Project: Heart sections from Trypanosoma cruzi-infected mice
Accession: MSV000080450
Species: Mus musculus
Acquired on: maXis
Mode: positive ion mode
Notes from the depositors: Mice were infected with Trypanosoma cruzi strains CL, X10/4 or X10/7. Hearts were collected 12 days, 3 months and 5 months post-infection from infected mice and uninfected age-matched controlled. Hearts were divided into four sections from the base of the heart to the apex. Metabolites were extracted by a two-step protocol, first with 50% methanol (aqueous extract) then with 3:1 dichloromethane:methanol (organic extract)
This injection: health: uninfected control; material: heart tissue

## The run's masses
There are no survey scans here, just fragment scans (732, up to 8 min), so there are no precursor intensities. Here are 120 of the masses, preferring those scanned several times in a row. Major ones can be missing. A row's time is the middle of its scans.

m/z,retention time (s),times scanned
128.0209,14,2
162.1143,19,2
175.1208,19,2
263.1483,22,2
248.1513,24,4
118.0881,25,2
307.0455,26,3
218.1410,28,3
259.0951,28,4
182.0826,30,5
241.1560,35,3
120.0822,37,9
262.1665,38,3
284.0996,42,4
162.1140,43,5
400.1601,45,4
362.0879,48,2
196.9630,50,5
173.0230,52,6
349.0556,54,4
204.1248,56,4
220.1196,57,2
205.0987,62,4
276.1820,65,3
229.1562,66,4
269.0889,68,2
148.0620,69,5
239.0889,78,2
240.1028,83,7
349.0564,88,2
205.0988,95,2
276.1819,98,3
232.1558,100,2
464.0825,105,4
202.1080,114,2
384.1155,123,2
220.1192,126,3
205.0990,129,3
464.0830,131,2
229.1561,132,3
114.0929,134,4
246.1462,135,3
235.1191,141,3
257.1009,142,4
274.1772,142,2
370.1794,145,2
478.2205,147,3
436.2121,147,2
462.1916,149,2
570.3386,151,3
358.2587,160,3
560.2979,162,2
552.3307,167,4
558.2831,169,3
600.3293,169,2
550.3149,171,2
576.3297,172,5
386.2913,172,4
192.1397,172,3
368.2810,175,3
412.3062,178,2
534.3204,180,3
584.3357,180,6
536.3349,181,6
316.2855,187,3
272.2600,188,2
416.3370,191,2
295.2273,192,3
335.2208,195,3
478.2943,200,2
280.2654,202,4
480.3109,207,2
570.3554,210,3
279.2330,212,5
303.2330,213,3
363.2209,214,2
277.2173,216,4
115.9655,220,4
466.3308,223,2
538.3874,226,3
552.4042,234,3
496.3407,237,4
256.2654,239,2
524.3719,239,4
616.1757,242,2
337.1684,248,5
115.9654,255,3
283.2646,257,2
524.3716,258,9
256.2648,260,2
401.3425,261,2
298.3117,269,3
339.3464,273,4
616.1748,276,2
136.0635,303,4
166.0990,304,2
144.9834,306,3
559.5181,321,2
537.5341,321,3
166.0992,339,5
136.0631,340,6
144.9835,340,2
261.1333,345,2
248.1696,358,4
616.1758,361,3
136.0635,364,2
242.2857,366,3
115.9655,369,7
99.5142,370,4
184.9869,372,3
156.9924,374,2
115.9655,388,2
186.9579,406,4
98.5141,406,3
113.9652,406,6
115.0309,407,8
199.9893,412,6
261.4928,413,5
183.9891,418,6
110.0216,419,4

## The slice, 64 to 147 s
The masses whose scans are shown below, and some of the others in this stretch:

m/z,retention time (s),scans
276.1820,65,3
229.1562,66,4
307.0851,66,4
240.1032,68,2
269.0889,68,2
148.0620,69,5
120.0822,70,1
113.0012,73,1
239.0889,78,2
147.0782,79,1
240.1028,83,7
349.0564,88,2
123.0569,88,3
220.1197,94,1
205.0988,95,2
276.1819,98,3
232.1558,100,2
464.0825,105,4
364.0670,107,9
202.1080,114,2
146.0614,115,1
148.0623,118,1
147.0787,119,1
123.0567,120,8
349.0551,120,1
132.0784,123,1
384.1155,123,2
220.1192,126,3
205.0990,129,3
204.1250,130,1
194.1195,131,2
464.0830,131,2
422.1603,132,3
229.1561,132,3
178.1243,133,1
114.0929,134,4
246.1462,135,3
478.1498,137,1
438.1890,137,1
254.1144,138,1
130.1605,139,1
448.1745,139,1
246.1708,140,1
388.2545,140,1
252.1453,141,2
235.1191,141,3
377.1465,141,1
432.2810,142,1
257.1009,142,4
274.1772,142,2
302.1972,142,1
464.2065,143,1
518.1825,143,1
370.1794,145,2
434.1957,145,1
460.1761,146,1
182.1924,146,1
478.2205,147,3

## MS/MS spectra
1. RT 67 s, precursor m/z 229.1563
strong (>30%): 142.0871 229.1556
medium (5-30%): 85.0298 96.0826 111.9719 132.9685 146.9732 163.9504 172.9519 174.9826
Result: C11H21N2O3+; most likely C11H20N2O3 as [M+H]+. No structure assigned. This scan alone may not settle the call.
Assigned peaks: 229.1556 C11H21N2O3+ precursor; 142.0871 C7H12NO2+ loss of C4H9NO; 96.0826 C6H10N+ loss of C5H11NO3; 85.0298 C4H5O2+ loss of C7H16N2O

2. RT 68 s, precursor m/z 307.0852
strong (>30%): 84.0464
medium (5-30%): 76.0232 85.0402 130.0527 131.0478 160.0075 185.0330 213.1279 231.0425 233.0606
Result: By mass alone: 85.0402 C3H5N2O+, 84.0464 C4H6NO+.

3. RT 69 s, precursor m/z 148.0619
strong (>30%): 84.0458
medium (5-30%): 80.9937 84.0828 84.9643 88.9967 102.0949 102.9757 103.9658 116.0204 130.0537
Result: Likely glutamic acid, NC(CCC(=O)O)C(=O)O (C5H9NO4, [M+H]+). This scan alone may not settle the call.
Ranked candidates for C5H9NO4 [M+H]+: glutamic acid, NC(CCC(=O)O)C(=O)O 86%; something else 14%
Assigned peaks: 84.0458 C4H6NO+ loss of CH2O2 + H2O

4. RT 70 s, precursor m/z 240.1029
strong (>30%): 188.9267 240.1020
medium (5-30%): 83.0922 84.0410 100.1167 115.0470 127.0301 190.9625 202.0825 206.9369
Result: Tentative composition C15H14NO2+. This scan alone may not settle the call. Some main peaks are unassigned, so the spectrum may be mixed.

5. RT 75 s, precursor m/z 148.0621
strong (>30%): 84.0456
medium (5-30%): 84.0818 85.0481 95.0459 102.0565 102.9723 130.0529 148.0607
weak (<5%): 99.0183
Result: Tentative composition C5H10NO4+. This scan alone may not settle the call.
Ranked candidates for C5H9NO4 [M+H]+: glutamic acid, NC(CCC(=O)O)C(=O)O 36%; something else 64%
Assigned peaks: 148.0607 C5H10NO4+ precursor; 102.0565 C4H8NO2+ loss of CH2O2; 84.0456 C4H6NO+ loss of CH2O2 + H2O

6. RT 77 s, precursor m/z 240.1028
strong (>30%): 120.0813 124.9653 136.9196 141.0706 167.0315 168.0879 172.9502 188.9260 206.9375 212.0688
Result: Tentative composition C15H14NO2+. This scan alone may not settle the call. Some main peaks are unassigned, so the spectrum may be mixed.

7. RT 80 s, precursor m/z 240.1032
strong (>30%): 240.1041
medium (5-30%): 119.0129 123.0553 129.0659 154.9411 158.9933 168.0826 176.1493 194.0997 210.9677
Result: Tentative composition C15H14NO2+. This scan alone may not settle the call.

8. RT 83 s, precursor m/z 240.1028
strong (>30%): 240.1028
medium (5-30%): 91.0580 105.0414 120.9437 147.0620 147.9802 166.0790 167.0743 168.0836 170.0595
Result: Tentative composition C15H14NO2+. This scan alone may not settle the call.

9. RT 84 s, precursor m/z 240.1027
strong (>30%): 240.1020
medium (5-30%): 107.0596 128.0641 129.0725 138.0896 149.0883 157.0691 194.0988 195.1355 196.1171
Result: Tentative composition C15H14NO2+. This scan alone may not settle the call.

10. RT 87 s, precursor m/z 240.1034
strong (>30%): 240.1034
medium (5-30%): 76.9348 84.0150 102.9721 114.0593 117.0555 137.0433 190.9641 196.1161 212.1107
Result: Precursor loses CO to 212.1107, CO2 to 196.1161.

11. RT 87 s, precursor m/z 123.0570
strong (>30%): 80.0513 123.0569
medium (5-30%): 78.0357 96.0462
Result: Likely Nicotinamide, NC(=O)c1cccnc1 (C6H6N2O, [M+H]+). Class: Pyridines and derivatives. This scan alone may not settle the call.
Ranked candidates for C6H6N2O [M+H]+: Nicotinamide, NC(=O)c1cccnc1 80%; something else 20%
Assigned peaks: 123.0569 C6H7N2O+ precursor; 96.0462 C5H6NO+ loss of HCN; 80.0513 C5H6N+ loss of HNCO; 78.0357 C5H4N+ loss of CH3NO

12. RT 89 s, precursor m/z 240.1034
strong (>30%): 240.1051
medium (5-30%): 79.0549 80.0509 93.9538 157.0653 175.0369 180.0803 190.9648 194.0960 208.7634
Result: Tentative composition C15H14NO2+. This scan alone may not settle the call.

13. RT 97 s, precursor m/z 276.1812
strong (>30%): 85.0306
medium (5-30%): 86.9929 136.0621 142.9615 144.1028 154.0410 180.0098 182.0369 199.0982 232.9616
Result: C13H26NO5+; most likely C13H25NO5 as [M+H]+. No structure assigned. This scan alone may not settle the call.
Assigned peaks: 199.0982 C10H15O4+; 144.1028 C7H14NO2+ loss of C6H12O3; 136.0621 C4H10NO4+ loss of C9H16O; 85.0306 C4H5O2+ loss of C9H21NO3

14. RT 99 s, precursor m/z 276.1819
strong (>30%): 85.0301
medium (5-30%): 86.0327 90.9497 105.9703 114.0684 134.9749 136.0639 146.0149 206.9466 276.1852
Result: Tentative composition C13H26NO5+. This scan alone may not settle the call.
Assigned peaks: 276.1852 C13H26NO5+ precursor; 85.0301 C4H5O2+ loss of C9H21NO3

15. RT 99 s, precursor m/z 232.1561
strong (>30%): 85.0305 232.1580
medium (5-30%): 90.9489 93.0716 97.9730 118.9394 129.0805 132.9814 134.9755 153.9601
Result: The ion is C11H22NO4+. This scan alone may not settle the call. Some main peaks are unassigned, so the spectrum may be mixed.

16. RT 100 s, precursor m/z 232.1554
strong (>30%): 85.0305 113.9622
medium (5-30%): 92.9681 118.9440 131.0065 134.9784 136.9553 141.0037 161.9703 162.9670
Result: The ion is C11H22NO4+. This scan alone may not settle the call. Some main peaks are unassigned, so the spectrum may be mixed.

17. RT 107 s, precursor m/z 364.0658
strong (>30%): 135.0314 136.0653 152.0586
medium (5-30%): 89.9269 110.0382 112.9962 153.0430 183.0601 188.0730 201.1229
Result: Tentative composition C10H15N5O8P+.

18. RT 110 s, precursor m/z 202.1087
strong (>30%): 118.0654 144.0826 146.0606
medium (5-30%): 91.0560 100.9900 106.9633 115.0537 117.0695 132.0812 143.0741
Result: No annotation.

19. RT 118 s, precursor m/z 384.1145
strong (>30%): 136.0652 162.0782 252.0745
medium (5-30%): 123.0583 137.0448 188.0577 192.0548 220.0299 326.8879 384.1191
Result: [M+H]+ of C14H17N5O8; best candidate, uncertain: S-N6-succinyladenosine, O=C(O)CC(Nc1ncnc2c1ncn2C1OC(CO)C(O)C1O)C(=O)O.
Ranked candidates for C14H17N5O8 [M+H]+: S-N6-succinyladenosine, O=C(O)CC(Nc1ncnc2c1ncn2C1OC(CO)C(O)C1O)C(=O)O 51%; something else 49%
Assigned peaks: 384.1191 C14H18N5O8+ precursor; 252.0745 C9H10N5O4+ loss of C5H8O4; 137.0448 C4H9O5+

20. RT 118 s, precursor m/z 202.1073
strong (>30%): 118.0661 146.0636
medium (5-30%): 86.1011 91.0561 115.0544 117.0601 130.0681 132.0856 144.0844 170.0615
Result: Tentative composition C9H16NO4+. Another ion of the same compound would help confirm this.

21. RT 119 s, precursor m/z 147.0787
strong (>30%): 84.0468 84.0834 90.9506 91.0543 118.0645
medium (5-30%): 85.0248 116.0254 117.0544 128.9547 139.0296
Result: By mass alone: 84.0468 C4H6NO+.

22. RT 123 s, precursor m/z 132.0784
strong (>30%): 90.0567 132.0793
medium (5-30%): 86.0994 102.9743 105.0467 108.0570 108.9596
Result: [M+H]+ of C4H9N3O2; a weak lead is Creatine, CN(CC(=O)O)C(=N)N or something close to it.

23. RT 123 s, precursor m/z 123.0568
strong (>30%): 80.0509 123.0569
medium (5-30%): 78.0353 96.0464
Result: Likely Nicotinamide, NC(=O)c1cccnc1 (C6H6N2O, [M+H]+). Class: Pyridines and derivatives. This scan alone may not settle the call.
Ranked candidates for C6H6N2O [M+H]+: Nicotinamide, NC(=O)c1cccnc1 77%; something else 23%
Assigned peaks: 123.0569 C6H7N2O+ precursor; 96.0464 C5H6NO+ loss of HCN; 80.0509 C5H6N+ loss of HNCO; 78.0353 C5H4N+ loss of CH3NO

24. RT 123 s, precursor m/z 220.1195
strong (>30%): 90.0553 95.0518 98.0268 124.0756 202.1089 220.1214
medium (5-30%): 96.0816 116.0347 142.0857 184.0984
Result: [M+H]+ of C9H17NO5; best candidate, uncertain: pantothenic acid, CC(C)(CO)C(O)C(=O)NCCC(=O)O.
Ranked candidates for C9H17NO5 [M+H]+: pantothenic acid, CC(C)(CO)C(O)C(=O)NCCC(=O)O 56%; 2-[(2,4-dihydroxy-3,3-dimethylbutanoyl)amino]propanoic acid, CC(NC(=O)C(O)C(C)(C)CO)C(=O)O 3%; something else 41%
Assigned peaks: 220.1214 C9H18NO5+ precursor; 202.1089 C9H16NO4+ loss of H2O; 184.0984 C9H14NO3+ loss of 2 H2O; 142.0857 C7H12NO2+ loss of C2H6O3; 124.0756 C7H10NO+; 116.0347 C4H6NO3+ loss of C5H12O2; 96.0816 C6H10N+ loss of C3H8O5; 95.0518 C6H7O+; 90.0553 C3H8NO2+ loss of C6H10O3

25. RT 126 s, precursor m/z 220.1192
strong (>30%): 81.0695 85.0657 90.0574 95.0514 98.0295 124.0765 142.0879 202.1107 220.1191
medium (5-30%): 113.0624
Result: [M+H]+ of C9H17NO5; a weak lead is pantothenic acid, CC(C)(CO)C(O)C(=O)NCCC(=O)O or something close to it.
Ranked candidates for C9H17NO5 [M+H]+: pantothenic acid, CC(C)(CO)C(O)C(=O)NCCC(=O)O 36%; 2-[(2,4-dihydroxy-3,3-dimethylbutanoyl)amino]propanoic acid, CC(NC(=O)C(O)C(C)(C)CO)C(=O)O 4%; something else 60%
Assigned peaks: 220.1191 C9H18NO5+ precursor; 202.1107 C9H16NO4+ loss of H2O; 142.0879 C7H12NO2+ loss of C2H6O3; 124.0765 C7H10NO+; 113.0624 C6H9O2+ loss of C3H9NO3; 95.0514 C6H7O+; 90.0574 C3H8NO2+ loss of C6H10O3; 85.0657 C5H9O+ loss of C4H9NO4; 81.0695 C6H9+ loss of C3H9NO5

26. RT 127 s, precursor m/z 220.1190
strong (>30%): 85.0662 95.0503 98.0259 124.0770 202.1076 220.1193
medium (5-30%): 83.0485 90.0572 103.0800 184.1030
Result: Likely pantothenic acid, CC(C)(CO)C(O)C(=O)NCCC(=O)O (C9H17NO5, [M+H]+).
Ranked candidates for C9H17NO5 [M+H]+: pantothenic acid, CC(C)(CO)C(O)C(=O)NCCC(=O)O 80%; something else 20%
Assigned peaks: 220.1193 C9H18NO5+ precursor; 202.1076 C9H16NO4+ loss of H2O; 124.0770 C7H10NO+; 98.0259 C4H4NO2+; 95.0503 C6H7O+; 90.0572 C3H8NO2+ loss of C6H10O3; 85.0662 C5H9O+ loss of C4H9NO4; 83.0485 C5H7O+ loss of C4H11NO4

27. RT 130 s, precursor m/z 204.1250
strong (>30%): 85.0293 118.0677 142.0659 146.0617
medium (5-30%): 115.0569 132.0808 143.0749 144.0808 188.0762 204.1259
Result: Tentative composition C9H18NO4+. This scan alone may not settle the call.
Assigned peaks: 204.1259 C9H18NO4+ precursor; 132.0808 C9H10N+; 118.0677 C8H8N+; 115.0569 C9H7+; 85.0293 C4H5O2+ loss of C5H13NO2

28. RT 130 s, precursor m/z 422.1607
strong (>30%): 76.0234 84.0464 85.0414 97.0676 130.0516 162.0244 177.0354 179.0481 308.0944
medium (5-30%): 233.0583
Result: C16H28N3O8S+; most likely C16H27N3O8S as [M+H]+. No structure assigned.
Assigned peaks: 233.0583 C8H13N2O4S+ loss of C8H15NO4; 162.0244 C5H8NO3S+; 130.0516 C5H8NO3+; 85.0414 C3H5N2O+; 84.0464 C4H6NO+; 76.0234 C2H6NS+

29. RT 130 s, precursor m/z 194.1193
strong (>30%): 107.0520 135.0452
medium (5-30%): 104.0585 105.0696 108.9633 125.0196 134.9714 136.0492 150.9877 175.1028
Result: The ion is C11H16NO2+. This scan alone may not settle the call.
Assigned peaks: 135.0452 C8H7O2+ loss of C3H9N; 105.0696 C8H9+ loss of C3H7NO2

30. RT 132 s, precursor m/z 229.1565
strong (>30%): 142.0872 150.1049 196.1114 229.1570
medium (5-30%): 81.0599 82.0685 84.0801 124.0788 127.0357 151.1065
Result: Tentative composition C11H21N2O3+. This scan alone may not settle the call.
Assigned peaks: 229.1570 C11H21N2O3+ precursor; 142.0872 C7H12NO2+ loss of C4H9NO; 84.0801 C5H10N+ loss of C6H11NO3

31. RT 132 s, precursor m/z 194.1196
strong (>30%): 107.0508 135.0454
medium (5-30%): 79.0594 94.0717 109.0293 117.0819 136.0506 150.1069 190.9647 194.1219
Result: The ion is C11H16NO2+. This scan alone may not settle the call.
Assigned peaks: 135.0454 C8H7O2+ loss of C3H9N; 109.0293 C6H5O2+ loss of C5H11N; 107.0508 C7H7O+ loss of C4H9NO

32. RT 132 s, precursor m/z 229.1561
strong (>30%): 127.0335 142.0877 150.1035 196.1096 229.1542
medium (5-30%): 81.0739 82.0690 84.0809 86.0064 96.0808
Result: Tentative composition C11H21N2O3+. This scan alone may not settle the call.
Assigned peaks: 229.1542 C11H21N2O3+ precursor; 142.0877 C7H12NO2+ loss of C4H9NO; 96.0808 C6H10N+ loss of C5H11NO3; 84.0809 C5H10N+ loss of C6H11NO3

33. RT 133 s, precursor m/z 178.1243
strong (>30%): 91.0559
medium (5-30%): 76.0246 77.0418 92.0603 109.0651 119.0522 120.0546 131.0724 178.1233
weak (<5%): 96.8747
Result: The ion is C11H16NO+. This scan alone may not settle the call.
Assigned peaks: 178.1233 C11H16NO+ precursor; 109.0651 C7H9O+ loss of C4H7N; 91.0559 C7H7+ loss of C4H9NO

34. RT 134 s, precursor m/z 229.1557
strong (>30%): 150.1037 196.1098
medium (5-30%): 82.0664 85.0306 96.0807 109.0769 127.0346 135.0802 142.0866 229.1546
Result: Tentative composition C11H21N2O3+. This scan alone may not settle the call.
Assigned peaks: 229.1546 C11H21N2O3+ precursor; 142.0866 C7H12NO2+ loss of C4H9NO; 135.0802 C9H11O+; 109.0769 C6H9N2+ loss of C5H12O3; 96.0807 C6H10N+ loss of C5H11NO3; 85.0306 C4H5O2+ loss of C7H16N2O; 82.0664 C5H8N+ loss of C6H13NO3

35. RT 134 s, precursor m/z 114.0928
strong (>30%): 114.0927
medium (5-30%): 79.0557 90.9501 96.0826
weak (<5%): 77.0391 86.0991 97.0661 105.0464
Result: [M+H]+ of C6H11NO; best candidate, uncertain: Caprolactam, OC1=NCCCCC1. This scan alone may not settle the call.
Ranked candidates for C6H11NO [M+H]+: Caprolactam, OC1=NCCCCC1 62%; Cyclohexanone oxime, ON=C1CCCCC1 3%; something else 35%
Assigned peaks: 114.0927 C6H12NO+ precursor; 97.0661 C6H9O+ loss of NH3; 96.0826 C6H10N+ loss of H2O; 79.0557 C6H7+ loss of H2O + NH3

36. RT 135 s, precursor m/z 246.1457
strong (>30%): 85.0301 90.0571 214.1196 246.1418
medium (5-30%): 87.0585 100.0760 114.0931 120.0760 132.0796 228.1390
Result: Tentative formulas, best first: C10H20N3O4+, score 0.80. If right, neutral C10H19N3O4, [M+H]+. Assuming C10H20N3O4+: assigned product ions: 214.1196 C9H16N3O3+, 120.0760 C3H10N3O2+, 114.0931 C6H12NO+, 100.0760 C5H10NO+, 90.0571 C3H8NO2+, 85.0301 C4H5O2+. Precursor loses CH4O to 214.1196.

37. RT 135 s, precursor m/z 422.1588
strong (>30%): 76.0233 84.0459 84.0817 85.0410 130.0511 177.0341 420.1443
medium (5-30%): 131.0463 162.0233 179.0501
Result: C16H28N3O8S+; most likely C16H27N3O8S as [M+H]+. No structure assigned. Class: Carboxylic acids and derivatives.
Assigned peaks: 162.0233 C5H8NO3S+; 131.0463 C4H7N2O3+; 130.0511 C5H8NO3+; 85.0410 C3H5N2O+; 84.0817 C5H10N+; 84.0459 C4H6NO+; 76.0233 C2H6NS+

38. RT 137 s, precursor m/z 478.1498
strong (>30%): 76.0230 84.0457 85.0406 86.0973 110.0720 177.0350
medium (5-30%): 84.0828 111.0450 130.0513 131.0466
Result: Tentative formulas, best first: C18H28N3O10S+, score 0.09. By mass alone: 86.0973 C5H12N+, 85.0406 C3H5N2O+, 84.0828 C5H10N+, 84.0457 C4H6NO+.

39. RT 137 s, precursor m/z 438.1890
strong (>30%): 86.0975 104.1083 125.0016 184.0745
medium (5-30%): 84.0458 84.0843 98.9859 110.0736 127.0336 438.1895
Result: Tentatively the lipid LPC 10:3;O2 (C18H32NO9P, [M+H]+).
Assigned peaks: 184.0745 C5H15NO4P+; 125.0016 C2H6O4P+; 104.1083 C5H14NO+; 98.9859 H4O4P+; 86.0975 C5H12N+; 84.0458 C4H6NO+

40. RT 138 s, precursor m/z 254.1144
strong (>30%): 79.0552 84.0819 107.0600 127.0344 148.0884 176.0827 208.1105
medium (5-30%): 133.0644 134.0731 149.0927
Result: C11H16N3O4+; most likely C11H15N3O4 as [M+H]+. No structure assigned.
Ranked candidates for C11H15N3O4 [M+H]+: 2-[(4,6-dimethylpyrimidin-2-yl)amino]pentanedioic acid, Cc1cc(C)nc(NC(CCC(=O)O)C(=O)O)n1 14%; COCCn1cc(N2CC(C(=O)O)CC2=O)cn1 4%; something else 82%
Assigned peaks: 208.1105 C10H14N3O2+ loss of CH2O2; 176.0827 C9H10N3O+ loss of C2H6O3; 148.0884 C8H10N3+ loss of C3H6O4; 134.0731 C7H8N3+ loss of C4H8O4; 107.0600 C6H7N2+ loss of C5H9NO4; 84.0819 C5H10N+ loss of C6H6N2O4; 79.0552 C6H7+ loss of C5H9N3O4

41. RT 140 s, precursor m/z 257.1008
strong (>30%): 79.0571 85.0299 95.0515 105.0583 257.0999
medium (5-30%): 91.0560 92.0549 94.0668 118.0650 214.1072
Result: By mass alone: 95.0515 C6H7O+, 94.0668 C6H8N+, 85.0299 C4H5O2+.

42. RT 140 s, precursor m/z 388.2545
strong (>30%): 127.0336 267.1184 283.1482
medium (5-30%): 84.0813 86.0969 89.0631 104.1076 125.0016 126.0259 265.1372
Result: Tentative composition C16H38NO9+. This scan alone may not settle the call. Some main peaks are unassigned, so the spectrum may be mixed.

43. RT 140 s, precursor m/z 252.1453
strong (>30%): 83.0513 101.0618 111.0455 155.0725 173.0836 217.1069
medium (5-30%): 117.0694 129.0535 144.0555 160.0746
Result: Tentative composition C10H22NO6+. Another ion of the same compound would help confirm this.
Assigned peaks: 217.1069 C10H17O5+ loss of H2O + NH3; 173.0836 C8H13O4+; 155.0725 C8H11O3+; 117.0694 C9H9+; 111.0455 C6H7O2+; 101.0618 C5H9O2+ loss of C5H13NO4; 83.0513 C5H7O+

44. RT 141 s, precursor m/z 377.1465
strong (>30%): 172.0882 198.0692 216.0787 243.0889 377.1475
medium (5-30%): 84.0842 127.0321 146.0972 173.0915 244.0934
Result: Likely Riboflavin, Cc1cc2nc3c(=O)[nH]c(=O)nc-3n(CC(O)C(O)C(O)CO)c2cc1C (C17H20N4O6, [M+H]+).
Ranked candidates for C17H20N4O6 [M+H]+: Riboflavin, Cc1cc2nc3c(=O)[nH]c(=O)nc-3n(CC(O)C(O)C(O)CO)c2cc1C 76%; Cc1cc2nc(-c3nnco3)c(=O)n(CC(O)C(O)C(O)CO)c2cc1C 6%; Cc1cc2nc3[nH]c(=O)n(CC(O)C(O)C(O)CO)c(=O)c3nc2cc1C 6%; something else 12%
Assigned peaks: 377.1475 C17H21N4O6+ precursor; 216.0787 C11H10N3O2+ loss of C6H11NO4; 172.0882 C10H10N3+; 146.0972 C10H12N+

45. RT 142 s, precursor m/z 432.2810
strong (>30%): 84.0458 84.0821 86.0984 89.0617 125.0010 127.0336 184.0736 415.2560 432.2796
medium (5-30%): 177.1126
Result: Precursor loses NH3 to 415.2560. By mass alone: 89.0617 C4H9O2+, 86.0984 C5H12N+, 84.0821 C5H10N+, 84.0458 C4H6NO+.

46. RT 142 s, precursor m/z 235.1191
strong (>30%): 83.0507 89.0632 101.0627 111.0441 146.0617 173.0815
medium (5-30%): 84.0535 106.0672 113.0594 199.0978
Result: Precursor loses 2 H2O to 199.0978, C6H10O4 to 89.0632.

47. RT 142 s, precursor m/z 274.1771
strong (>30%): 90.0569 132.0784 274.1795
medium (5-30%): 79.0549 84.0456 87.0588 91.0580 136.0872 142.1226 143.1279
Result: Tentative composition C12H24N3O4+. Class: Carboxylic acids and derivatives.
Assigned peaks: 274.1795 C12H24N3O4+ precursor; 142.1226 C8H16NO+ loss of C4H8N2O3; 136.0872 C7H10N3+; 132.0784 C4H10N3O2+ loss of C8H14O2; 90.0569 C3H8NO2+ loss of C9H16N2O2; 84.0456 C4H6NO+ loss of C8H18N2O3; 79.0549 C6H7+ loss of C6H17N3O4

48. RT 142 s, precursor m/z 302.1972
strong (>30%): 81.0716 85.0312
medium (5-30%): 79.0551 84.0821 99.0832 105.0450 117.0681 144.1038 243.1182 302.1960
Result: The ion is C15H28NO5+. This scan alone may not settle the call.
Assigned peaks: 302.1960 C15H28NO5+ precursor; 144.1038 C7H14NO2+ loss of C8H14O3; 84.0821 C5H10N+; 81.0716 C6H9+; 79.0551 C6H7+

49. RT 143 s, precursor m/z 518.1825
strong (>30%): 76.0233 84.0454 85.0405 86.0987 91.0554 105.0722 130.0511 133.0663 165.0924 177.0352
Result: C21H32N3O10S+; most likely C21H31N3O10S as [M+H]+. No structure assigned.
Assigned peaks: 165.0924 C10H13O2+; 133.0663 C9H9O+; 130.0511 C5H8NO3+; 105.0722 C8H9+; 91.0554 C7H7+; 86.0987 C5H12N+; 85.0405 C3H5N2O+; 84.0454 C4H6NO+; 76.0233 C2H6NS+

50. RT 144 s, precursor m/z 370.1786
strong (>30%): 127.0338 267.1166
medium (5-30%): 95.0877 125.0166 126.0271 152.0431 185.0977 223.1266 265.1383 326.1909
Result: Precursor loses CO2 to 326.1909. By mass alone: 95.0877 C7H11+.

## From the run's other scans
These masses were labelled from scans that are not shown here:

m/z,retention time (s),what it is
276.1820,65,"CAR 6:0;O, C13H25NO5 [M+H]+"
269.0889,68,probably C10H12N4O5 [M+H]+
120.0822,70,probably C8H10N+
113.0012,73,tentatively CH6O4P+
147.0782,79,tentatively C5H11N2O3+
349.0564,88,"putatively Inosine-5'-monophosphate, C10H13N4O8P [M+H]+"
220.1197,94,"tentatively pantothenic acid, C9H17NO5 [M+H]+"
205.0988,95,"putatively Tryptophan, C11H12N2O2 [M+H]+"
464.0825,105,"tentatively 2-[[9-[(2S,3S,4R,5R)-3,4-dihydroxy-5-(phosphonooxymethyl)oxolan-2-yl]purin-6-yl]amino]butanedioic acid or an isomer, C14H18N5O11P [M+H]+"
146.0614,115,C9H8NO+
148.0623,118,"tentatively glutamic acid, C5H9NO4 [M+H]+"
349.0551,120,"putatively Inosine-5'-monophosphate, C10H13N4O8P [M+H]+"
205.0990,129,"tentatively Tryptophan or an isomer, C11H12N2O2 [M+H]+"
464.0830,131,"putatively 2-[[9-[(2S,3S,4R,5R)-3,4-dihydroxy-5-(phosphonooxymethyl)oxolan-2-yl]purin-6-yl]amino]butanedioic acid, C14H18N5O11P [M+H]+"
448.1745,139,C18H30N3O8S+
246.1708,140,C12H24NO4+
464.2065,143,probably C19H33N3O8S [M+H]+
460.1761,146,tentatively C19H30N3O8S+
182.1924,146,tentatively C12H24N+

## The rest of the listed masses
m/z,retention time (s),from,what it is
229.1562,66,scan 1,probably C11H20N2O3 [M+H]+
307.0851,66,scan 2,unknown
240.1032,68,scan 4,tentatively C15H14NO2+ (the spectrum may be mixed)
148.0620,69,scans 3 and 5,"likely glutamic acid, C5H9NO4 [M+H]+"
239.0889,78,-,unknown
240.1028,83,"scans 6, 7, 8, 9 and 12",tentatively C15H14NO2+ (the spectrum may be mixed)
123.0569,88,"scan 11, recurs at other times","likely Nicotinamide, C6H6N2O [M+H]+ (perhaps background, or a peak's tail)"
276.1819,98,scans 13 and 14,probably C13H25NO5 [M+H]+
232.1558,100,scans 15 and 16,probably C11H22NO4+ (the spectrum may be mixed)
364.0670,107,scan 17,tentatively C10H15N5O8P+
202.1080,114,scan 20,tentatively C9H16NO4+
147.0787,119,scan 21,unknown
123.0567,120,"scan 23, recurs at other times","likely Nicotinamide, C6H6N2O [M+H]+ (perhaps background, or a peak's tail)"
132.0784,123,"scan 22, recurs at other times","tentatively Creatine or an isomer, C4H9N3O2 [M+H]+ (perhaps background, or a peak's tail)"
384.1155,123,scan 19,"tentatively S-N6-succinyladenosine, C14H17N5O8 [M+H]+"
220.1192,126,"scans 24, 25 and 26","likely pantothenic acid, C9H17NO5 [M+H]+"
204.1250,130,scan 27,tentatively C9H18NO4+
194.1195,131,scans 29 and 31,probably C11H16NO2+
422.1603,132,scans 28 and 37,probably C16H27N3O8S [M+H]+
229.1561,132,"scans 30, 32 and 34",tentatively C11H21N2O3+
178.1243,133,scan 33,probably C11H16NO+
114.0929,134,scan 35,"tentatively Caprolactam, C6H11NO [M+H]+, usually a lab contaminant"
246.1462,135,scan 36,unknown
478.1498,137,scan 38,unknown
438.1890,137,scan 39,"tentatively LPC 10:3;O2, C18H32NO9P [M+H]+"
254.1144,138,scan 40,probably C11H15N3O4 [M+H]+
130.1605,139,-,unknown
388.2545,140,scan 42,tentatively C16H38NO9+ (the spectrum may be mixed)
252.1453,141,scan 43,tentatively C10H22NO6+
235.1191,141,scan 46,unknown
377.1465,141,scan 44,"likely Riboflavin, C17H20N4O6 [M+H]+"
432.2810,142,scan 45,unknown
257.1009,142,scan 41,unknown
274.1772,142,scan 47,tentatively C12H24N3O4+
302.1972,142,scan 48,probably C15H28NO5+
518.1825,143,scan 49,probably C21H31N3O10S [M+H]+
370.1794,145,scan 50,unknown
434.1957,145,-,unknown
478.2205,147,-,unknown